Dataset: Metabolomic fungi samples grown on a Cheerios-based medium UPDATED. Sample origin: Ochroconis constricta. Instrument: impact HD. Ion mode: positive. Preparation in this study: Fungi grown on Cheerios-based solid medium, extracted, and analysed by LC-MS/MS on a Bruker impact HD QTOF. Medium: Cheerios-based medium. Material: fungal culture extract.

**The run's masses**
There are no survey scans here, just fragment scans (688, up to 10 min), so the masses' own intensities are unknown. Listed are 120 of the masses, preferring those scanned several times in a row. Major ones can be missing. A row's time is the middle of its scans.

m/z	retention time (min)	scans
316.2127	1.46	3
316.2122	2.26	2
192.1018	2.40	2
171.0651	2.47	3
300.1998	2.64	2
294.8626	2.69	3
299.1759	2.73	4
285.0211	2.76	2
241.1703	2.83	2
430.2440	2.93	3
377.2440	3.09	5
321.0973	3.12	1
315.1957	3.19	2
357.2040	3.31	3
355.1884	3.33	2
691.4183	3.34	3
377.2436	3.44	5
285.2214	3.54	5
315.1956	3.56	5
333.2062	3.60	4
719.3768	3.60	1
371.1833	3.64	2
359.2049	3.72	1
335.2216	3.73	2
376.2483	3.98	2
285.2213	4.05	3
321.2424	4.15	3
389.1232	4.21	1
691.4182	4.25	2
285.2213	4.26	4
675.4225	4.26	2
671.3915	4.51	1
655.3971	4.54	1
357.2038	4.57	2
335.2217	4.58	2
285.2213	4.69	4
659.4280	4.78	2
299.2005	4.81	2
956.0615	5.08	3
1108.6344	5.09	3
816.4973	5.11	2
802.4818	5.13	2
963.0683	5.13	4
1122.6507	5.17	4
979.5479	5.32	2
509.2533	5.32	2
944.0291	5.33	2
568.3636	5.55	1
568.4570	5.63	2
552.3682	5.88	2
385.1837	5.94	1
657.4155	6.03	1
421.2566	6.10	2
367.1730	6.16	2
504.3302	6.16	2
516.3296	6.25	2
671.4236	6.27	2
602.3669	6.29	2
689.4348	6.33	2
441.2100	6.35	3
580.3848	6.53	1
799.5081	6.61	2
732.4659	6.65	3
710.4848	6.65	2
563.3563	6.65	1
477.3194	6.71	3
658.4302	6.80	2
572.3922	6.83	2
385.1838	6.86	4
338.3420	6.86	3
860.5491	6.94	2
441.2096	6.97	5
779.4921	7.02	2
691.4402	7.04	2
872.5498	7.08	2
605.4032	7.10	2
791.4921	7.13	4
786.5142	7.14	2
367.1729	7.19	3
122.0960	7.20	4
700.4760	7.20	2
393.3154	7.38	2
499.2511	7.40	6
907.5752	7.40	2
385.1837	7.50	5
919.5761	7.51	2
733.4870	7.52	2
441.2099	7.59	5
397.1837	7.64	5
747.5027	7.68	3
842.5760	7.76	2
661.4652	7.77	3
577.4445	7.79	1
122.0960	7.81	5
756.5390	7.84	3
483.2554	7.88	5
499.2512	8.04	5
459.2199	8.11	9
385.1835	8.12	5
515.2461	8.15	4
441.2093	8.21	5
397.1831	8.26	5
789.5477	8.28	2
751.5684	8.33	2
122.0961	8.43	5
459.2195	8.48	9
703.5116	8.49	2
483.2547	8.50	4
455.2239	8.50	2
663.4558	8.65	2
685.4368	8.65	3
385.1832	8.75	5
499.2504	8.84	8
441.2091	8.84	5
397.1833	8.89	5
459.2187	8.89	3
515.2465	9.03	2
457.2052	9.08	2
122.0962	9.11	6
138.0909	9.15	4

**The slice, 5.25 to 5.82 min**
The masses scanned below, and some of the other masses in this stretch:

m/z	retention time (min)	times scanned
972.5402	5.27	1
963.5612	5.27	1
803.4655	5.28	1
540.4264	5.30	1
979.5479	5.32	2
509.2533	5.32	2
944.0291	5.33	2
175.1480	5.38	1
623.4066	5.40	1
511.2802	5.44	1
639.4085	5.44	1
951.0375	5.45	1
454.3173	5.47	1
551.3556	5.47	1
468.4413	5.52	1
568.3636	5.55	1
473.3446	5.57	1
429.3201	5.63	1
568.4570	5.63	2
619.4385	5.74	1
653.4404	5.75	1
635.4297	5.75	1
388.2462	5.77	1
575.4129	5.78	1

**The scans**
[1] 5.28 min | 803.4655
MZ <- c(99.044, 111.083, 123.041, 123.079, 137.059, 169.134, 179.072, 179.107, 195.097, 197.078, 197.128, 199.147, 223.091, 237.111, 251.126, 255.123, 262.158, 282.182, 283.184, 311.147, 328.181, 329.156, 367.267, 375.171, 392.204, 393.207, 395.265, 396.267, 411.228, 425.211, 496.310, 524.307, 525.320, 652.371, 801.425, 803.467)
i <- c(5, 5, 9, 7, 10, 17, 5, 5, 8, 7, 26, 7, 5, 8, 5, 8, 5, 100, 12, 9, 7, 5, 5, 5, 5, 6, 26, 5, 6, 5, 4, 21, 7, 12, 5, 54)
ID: Ion C39H63N8O10+, likely [M+H]+ of C39H62N8O10; structure open. This scan alone may not settle the call. (p = 0.71).
Annotated peaks:
- 803.467 precursor
- 652.371 C35H50N5O7+
- 525.320 C32H45O6+
- 524.307 C25H42N5O7+
- 367.267 C18H39O7+
- 282.182 C16H26O4+•
- 262.158 C19H20N+
- 237.111 C13H17O4+
- 199.147 C15H19+
- 197.128 C10H17N2O2+
- 197.078 C6H9N6O2+
- 195.097 C6H15N2O5+
- 179.107 C11H15O2+
- 169.134 C9H17N2O+
- 137.059 C8H9O2+
- 99.044 C5H7O2+

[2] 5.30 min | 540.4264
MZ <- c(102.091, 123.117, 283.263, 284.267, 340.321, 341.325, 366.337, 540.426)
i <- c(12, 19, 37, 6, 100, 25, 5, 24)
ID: Ion C31H58NO6+, likely [M+H]+ of C31H57NO6; structure open. (p = 0.81).
Annotated peaks:
- 540.426 precursor
- 366.337 C23H44NO2+
- 340.321 C21H42NO2+
- 283.263 C18H35O2+
- 123.117 C9H15+
- 102.091 C5H12NO+
Structure candidates for C31H57NO6 [M+H]+, most likely first:
- CCCCCCCCCCCCCCCC(=O)OCCN1C(C)(C)CC(OC(=O)CCC(=O)O)CC1(C)C (in silico): 0.23
- something else: 0.77

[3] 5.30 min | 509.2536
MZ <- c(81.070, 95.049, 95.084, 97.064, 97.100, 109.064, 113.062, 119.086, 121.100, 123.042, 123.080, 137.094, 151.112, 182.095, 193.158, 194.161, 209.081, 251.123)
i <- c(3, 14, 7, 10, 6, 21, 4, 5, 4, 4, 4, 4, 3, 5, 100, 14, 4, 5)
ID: Tentatively Phenylpyropene B, CC(=O)OCC1(C)C(OC(C)=O)CCC2(C)C3Cc4c(cc(-c5ccccc5)oc4=O)OC3(C)CCC12 (C30H36O7, [M+H]+). This scan alone may not settle the call. (p = 0.67).
Annotated peaks:
- 193.158 C13H21O+
- 123.080 C8H11O+
- 109.064 C7H9O+
- 97.100 C7H13+
- 97.064 C6H9O+
- 95.049 C6H7O+
Structure candidates for C30H36O7 [M+H]+, most likely first:
- Phenylpyropene B, CC(=O)OCC1(C)C(OC(C)=O)CCC2(C)C3Cc4c(cc(-c5ccccc5)oc4=O)OC3(C)CCC12: 0.67
- something else: 0.33

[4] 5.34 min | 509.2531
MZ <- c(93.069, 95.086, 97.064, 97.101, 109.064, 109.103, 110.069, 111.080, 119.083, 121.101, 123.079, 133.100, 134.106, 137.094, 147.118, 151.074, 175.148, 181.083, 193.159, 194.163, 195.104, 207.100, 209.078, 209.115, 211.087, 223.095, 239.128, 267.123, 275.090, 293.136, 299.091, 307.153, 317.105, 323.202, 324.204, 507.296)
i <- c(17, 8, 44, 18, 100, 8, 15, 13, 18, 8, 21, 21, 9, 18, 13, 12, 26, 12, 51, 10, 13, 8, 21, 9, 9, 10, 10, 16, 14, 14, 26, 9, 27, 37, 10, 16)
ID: Tentatively Phenylpyropene B, CC(=O)OCC1(C)C(OC(C)=O)CCC2(C)C3Cc4c(cc(-c5ccccc5)oc4=O)OC3(C)CCC12 (C30H36O7, [M+H]+). This scan alone may not settle the call. (p = 0.67).
Annotated peaks:
- 307.153 C17H23O5+
- 299.091 C17H15O5+
- 275.090 C15H15O5+
- 239.128 C13H19O4+
- 207.100 C12H15O3+
- 193.159 C13H21O+
- 175.148 C13H19+
- 121.101 C9H13+
- 111.080 C7H11O+
- 109.064 C7H9O+
- 97.101 C7H13+
- 97.064 C6H9O+
- 95.086 C7H11+
- 93.069 C7H9+
Structure candidates for C30H36O7 [M+H]+, most likely first:
- Phenylpyropene B, CC(=O)OCC1(C)C(OC(C)=O)CCC2(C)C3Cc4c(cc(-c5ccccc5)oc4=O)OC3(C)CCC12: 0.67
- something else: 0.33

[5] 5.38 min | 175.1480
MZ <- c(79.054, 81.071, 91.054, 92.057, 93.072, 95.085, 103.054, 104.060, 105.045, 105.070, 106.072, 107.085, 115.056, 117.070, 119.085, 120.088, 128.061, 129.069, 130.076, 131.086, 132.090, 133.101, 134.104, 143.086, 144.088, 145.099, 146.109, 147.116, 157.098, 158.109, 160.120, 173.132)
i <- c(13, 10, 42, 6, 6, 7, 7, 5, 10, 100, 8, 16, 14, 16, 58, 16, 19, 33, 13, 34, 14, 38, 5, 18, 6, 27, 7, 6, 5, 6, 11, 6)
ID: Tentative composition C13H19+. This spectrum alone may not be enough to confirm it. (p = 0.68).
Annotated peaks:
- 147.116 C11H15+ (loss of C2H4)
- 133.101 C10H13+ (loss of C3H6)
- 119.085 C9H11+ (loss of C4H8)
- 117.070 C9H9+ (loss of C4H10)
- 107.085 C8H11+ (loss of C5H8)
- 105.070 C8H9+ (loss of C5H10)
- 103.054 C8H7+ (loss of C5H12)
- 95.085 C7H11+ (loss of C6H8)
- 91.054 C7H7+ (loss of C6H12)
- 81.071 C6H9+ (loss of C7H10)
- 79.054 C6H7+ (loss of C7H12)

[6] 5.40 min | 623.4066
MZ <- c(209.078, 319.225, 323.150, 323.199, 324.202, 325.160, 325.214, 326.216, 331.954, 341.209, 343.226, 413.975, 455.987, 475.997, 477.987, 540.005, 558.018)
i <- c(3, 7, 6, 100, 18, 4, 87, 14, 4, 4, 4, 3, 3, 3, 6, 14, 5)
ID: Tentative composition C40H56NaO4+. (p = 0.68).
Annotated peaks:
- 341.209 C20H30NaO3+
- 325.214 C20H30NaO2+

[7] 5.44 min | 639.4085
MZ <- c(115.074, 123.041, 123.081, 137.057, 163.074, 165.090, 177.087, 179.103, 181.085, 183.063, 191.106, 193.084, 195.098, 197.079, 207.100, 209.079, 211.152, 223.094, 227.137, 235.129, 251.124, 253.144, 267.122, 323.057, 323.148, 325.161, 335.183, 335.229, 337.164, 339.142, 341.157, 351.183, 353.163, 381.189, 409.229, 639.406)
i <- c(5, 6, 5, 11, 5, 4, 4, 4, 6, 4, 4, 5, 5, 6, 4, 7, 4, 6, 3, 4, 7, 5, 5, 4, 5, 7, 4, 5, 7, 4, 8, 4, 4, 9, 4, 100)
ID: Tentative composition C33H60NaO10+. (p = 0.68).
Annotated peaks:
- 639.406 precursor
- 381.189 C18H30NaO7+
- 341.157 C15H26NaO7+
- 337.164 C18H25O6+
- 335.183 C17H28NaO5+
- 325.161 C15H26NaO6+
- 323.148 C17H23O6+
- 267.122 C14H19O5+
- 253.144 C14H21O4+
- 251.124 C12H20NaO4+
- 223.094 C10H16NaO4+
- 209.079 C9H14NaO4+
- 197.079 C8H14NaO4+
- 193.084 C9H14NaO3+
- 191.106 C12H15O2+
- 183.063 C7H12NaO4+
- 181.085 C10H13O3+
- 179.103 C9H16NaO2+
- 165.090 C10H13O2+
- 137.057 C6H10NaO2+
- 123.081 C8H11O+
Structure candidates for C33H60O10 [M+Na]+, most likely first:
- Nonoxynol-9, CCCCCCCCCc1ccc(OCCOCCOCCOCCOCCOCCOCCOCCOCCO)cc1: 0.10
- something else: 0.90

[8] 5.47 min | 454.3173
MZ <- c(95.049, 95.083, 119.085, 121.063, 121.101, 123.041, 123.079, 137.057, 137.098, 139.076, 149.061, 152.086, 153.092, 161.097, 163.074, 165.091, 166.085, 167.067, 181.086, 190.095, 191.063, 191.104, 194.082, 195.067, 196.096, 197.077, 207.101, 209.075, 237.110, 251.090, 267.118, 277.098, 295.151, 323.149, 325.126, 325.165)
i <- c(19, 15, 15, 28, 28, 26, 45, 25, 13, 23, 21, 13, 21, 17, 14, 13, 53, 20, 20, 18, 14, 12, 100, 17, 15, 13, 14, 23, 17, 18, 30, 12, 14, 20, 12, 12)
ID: Tentative composition C25H44NO6+.

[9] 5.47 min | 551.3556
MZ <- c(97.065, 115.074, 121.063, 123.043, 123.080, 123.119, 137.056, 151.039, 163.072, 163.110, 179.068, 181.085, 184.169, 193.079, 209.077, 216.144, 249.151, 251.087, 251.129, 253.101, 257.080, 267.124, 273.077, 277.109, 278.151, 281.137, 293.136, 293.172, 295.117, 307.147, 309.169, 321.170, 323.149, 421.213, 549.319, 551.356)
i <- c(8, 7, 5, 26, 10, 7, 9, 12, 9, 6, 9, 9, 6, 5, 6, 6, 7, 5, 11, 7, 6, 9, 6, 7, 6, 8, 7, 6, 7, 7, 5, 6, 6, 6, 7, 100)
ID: Fragments with one fitting formula: 123.080 C8H11O+, 97.065 C6H9O+. Formula: undetermined. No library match.

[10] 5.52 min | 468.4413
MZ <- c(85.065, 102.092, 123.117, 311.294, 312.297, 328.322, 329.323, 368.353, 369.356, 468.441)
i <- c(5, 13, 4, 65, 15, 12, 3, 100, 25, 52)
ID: Tentatively CCCCCCCCCCCCCCCCCC(=O)OCCN1C(C)(C)CC(O)CC1(C)C or a related isomer (C29H57NO3, [M+H]+). (p = 0.63).
Annotated peaks:
- 468.441 precursor
- 368.353 C23H46NO2+
- 311.294 C20H39O2+
- 123.117 C9H15+
- 102.092 C5H12NO+
- 85.065 C5H9O+

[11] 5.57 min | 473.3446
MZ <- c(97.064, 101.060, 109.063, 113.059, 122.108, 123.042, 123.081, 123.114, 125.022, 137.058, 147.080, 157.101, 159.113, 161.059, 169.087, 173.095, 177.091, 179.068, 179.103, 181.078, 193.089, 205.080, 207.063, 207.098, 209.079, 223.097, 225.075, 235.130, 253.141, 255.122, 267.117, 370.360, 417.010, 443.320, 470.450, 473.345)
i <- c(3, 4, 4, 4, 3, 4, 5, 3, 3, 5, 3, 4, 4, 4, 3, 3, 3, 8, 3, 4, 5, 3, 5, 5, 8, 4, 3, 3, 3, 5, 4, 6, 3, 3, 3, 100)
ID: Tentative composition C24H50NaO7+. Another ion of the same compound would help confirm this. (p = 0.74).
Annotated peaks:
- 473.345 precursor
- 177.091 C11H13O2+
- 169.087 C9H13O3+
- 157.101 C12H13+
- 147.080 C10H11O+
- 123.081 C8H11O+
- 113.059 C6H9O2+
- 101.060 C5H9O2+
- 97.064 C6H9O+

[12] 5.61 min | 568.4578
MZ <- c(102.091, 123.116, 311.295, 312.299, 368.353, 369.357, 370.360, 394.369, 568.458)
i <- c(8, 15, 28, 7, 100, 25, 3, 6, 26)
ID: Ion C33H62NO6+, likely [M+H]+ of C33H61NO6; structure open. (p = 0.85).
Annotated peaks:
- 568.458 precursor
- 394.369 C25H48NO2+
- 368.353 C23H46NO2+
- 311.295 C20H39O2+
- 123.116 C9H15+
- 102.091 C5H12NO+
Structure candidates for C33H61NO6 [M+H]+, most likely first:
- CCCCCCCCCCCCCCCCCC(=O)OCCN1C(C)(C)CC(OC(=O)CCC(=O)O)CC1(C)C (in silico): 0.21
- something else: 0.79

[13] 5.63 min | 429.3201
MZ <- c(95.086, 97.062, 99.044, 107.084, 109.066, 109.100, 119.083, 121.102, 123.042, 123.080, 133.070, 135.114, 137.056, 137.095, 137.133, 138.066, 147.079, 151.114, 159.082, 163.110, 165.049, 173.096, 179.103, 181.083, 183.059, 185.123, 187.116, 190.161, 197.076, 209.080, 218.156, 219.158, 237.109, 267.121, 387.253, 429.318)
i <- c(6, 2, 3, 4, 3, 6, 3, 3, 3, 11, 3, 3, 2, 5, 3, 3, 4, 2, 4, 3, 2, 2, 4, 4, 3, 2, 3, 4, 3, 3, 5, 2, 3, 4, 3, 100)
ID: Fragments with one fitting formula: 123.080 C8H11O+, 121.102 C9H13+, 99.044 C5H7O2+, 95.086 C7H11+. Formula: undetermined. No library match.

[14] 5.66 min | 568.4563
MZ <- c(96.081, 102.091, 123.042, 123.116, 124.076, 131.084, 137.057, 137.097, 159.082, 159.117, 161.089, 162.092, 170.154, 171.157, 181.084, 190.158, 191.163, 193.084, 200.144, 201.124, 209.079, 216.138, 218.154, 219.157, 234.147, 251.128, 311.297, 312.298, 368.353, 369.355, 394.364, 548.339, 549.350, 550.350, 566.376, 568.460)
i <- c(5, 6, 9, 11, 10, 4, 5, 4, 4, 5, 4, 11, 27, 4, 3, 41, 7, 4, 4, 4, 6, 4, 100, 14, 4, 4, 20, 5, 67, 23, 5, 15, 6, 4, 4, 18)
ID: Ion C33H62NO6+, likely [M+H]+ of C33H61NO6; structure open. This scan alone may not settle the call. (p = 0.78).
Annotated peaks:
- 568.460 precursor
- 368.353 C23H46NO2+
- 218.154 C14H20NO+
- 216.138 C14H18NO+
- 190.158 C13H20N+
- 170.154 C10H20NO+
- 162.092 C10H12NO+
- 159.117 C12H15+
- 137.097 C9H13O+
- 124.076 C7H10NO+
- 123.116 C9H15+
- 102.091 C5H12NO+
- 96.081 C6H10N+
Structure candidates for C33H61NO6 [M+H]+, most likely first:
- CCCCCCCCCCCCCCCCCC(=O)OCCN1C(C)(C)CC(OC(=O)CCC(=O)O)CC1(C)C (in silico): 0.15
- something else: 0.85

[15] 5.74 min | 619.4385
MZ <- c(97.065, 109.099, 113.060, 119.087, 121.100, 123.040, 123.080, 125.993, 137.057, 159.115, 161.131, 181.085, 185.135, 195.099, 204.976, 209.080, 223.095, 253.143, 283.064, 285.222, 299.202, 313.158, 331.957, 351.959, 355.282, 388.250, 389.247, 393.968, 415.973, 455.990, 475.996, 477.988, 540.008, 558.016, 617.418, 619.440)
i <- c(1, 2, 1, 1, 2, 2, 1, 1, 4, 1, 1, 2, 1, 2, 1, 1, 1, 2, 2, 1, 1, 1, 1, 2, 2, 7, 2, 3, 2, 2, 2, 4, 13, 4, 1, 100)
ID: Fragments with one fitting formula: 113.060 C6H9O2+, 97.065 C6H9O+. Formula: undetermined. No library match.

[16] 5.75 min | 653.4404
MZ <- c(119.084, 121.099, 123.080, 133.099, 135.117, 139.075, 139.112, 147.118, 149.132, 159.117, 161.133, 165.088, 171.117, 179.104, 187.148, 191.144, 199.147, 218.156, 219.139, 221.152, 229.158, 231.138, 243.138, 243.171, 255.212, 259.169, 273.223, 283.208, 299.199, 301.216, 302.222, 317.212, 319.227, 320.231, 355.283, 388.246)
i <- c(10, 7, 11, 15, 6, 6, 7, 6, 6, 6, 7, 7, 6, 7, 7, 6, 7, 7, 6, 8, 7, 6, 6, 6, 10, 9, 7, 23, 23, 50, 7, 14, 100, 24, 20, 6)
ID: Tentative composition C40H61O7+. (p = 0.82).
Annotated peaks:
- 355.283 C21H39O4+
- 319.227 C20H31O3+
- 317.212 C20H29O3+
- 301.216 C20H29O2+
- 299.199 C20H27O2+
- 259.169 C17H23O2+
- 243.138 C16H19O2+
- 231.138 C15H19O2+
- 229.158 C16H21O+
- 219.139 C14H19O2+
- 199.147 C15H19+
- 191.144 C13H19O+
- 187.148 C14H19+
- 171.117 C13H15+
- 161.133 C12H17+
- 159.117 C12H15+
- 149.132 C11H17+
- 139.112 C9H15O+
- 139.075 C8H11O2+
- 135.117 C10H15+
- 123.080 C8H11O+

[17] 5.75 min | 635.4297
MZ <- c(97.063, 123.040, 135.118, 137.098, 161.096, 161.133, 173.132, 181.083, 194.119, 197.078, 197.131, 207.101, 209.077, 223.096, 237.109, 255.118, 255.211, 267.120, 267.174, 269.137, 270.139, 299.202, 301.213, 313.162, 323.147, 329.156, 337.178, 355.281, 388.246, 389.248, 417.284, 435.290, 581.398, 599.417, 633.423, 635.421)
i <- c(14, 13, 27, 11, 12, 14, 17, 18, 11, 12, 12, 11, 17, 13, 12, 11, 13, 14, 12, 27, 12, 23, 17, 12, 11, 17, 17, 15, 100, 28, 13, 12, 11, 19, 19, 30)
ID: Tentative composition C40H59O6+. Another ion of the same compound would help confirm this.

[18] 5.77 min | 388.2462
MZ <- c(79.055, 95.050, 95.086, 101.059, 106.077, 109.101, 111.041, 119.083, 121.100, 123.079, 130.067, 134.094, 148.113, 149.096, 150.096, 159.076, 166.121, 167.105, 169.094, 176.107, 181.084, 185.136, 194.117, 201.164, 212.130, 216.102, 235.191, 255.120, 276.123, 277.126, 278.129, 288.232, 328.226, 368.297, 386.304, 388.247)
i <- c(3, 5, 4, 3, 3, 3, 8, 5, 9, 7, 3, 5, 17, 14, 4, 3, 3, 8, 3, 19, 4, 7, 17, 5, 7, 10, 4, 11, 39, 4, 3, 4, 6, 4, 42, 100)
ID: Composition C21H35NNaO4+; not identified further. Another ion of the same compound would help confirm this.

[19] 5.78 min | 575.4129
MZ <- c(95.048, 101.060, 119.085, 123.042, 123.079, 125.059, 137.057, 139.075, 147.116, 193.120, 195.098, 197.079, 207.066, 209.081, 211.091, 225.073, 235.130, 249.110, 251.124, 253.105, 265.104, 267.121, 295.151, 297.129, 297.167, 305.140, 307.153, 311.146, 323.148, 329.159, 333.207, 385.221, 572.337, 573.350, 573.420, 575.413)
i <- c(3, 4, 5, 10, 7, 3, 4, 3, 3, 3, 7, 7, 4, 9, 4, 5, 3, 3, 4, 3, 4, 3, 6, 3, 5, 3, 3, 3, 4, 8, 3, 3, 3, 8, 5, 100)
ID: Fragments with one fitting formula: 147.116 C11H15+, 139.075 C8H11O2+, 119.085 C9H11+, 101.060 C5H9O2+. Formula: undetermined. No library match.

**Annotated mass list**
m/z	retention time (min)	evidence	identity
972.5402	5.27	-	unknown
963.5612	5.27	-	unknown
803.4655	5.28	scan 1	probably C39H62N8O10 [M+H]+
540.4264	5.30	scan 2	probably C31H57NO6 [M+H]+
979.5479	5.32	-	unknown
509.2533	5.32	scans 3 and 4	tentatively Phenylpyropene B, C30H36O7 [M+H]+
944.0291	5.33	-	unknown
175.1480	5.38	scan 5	tentatively C13H19+
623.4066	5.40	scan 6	tentatively C40H56NaO4+
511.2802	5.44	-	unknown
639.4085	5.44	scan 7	tentatively C33H60NaO10+
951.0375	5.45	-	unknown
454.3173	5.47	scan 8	tentatively C25H44NO6+
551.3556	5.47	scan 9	unknown
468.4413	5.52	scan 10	tentatively CCCCCCCCCCCCCCCCCC(=O)OCCN1C(C)(C)CC(O)CC1(C)C or an isomer, C29H57NO3 [M+H]+, usually a lab contaminant
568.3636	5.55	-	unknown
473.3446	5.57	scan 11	tentatively C24H50NaO7+
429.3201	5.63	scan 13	unknown
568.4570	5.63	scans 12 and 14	probably C33H61NO6 [M+H]+
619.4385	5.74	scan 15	unknown
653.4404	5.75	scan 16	tentatively C40H61O7+
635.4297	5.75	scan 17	tentatively C40H59O6+
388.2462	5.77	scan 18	probably C21H35NNaO4+
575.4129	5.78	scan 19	unknown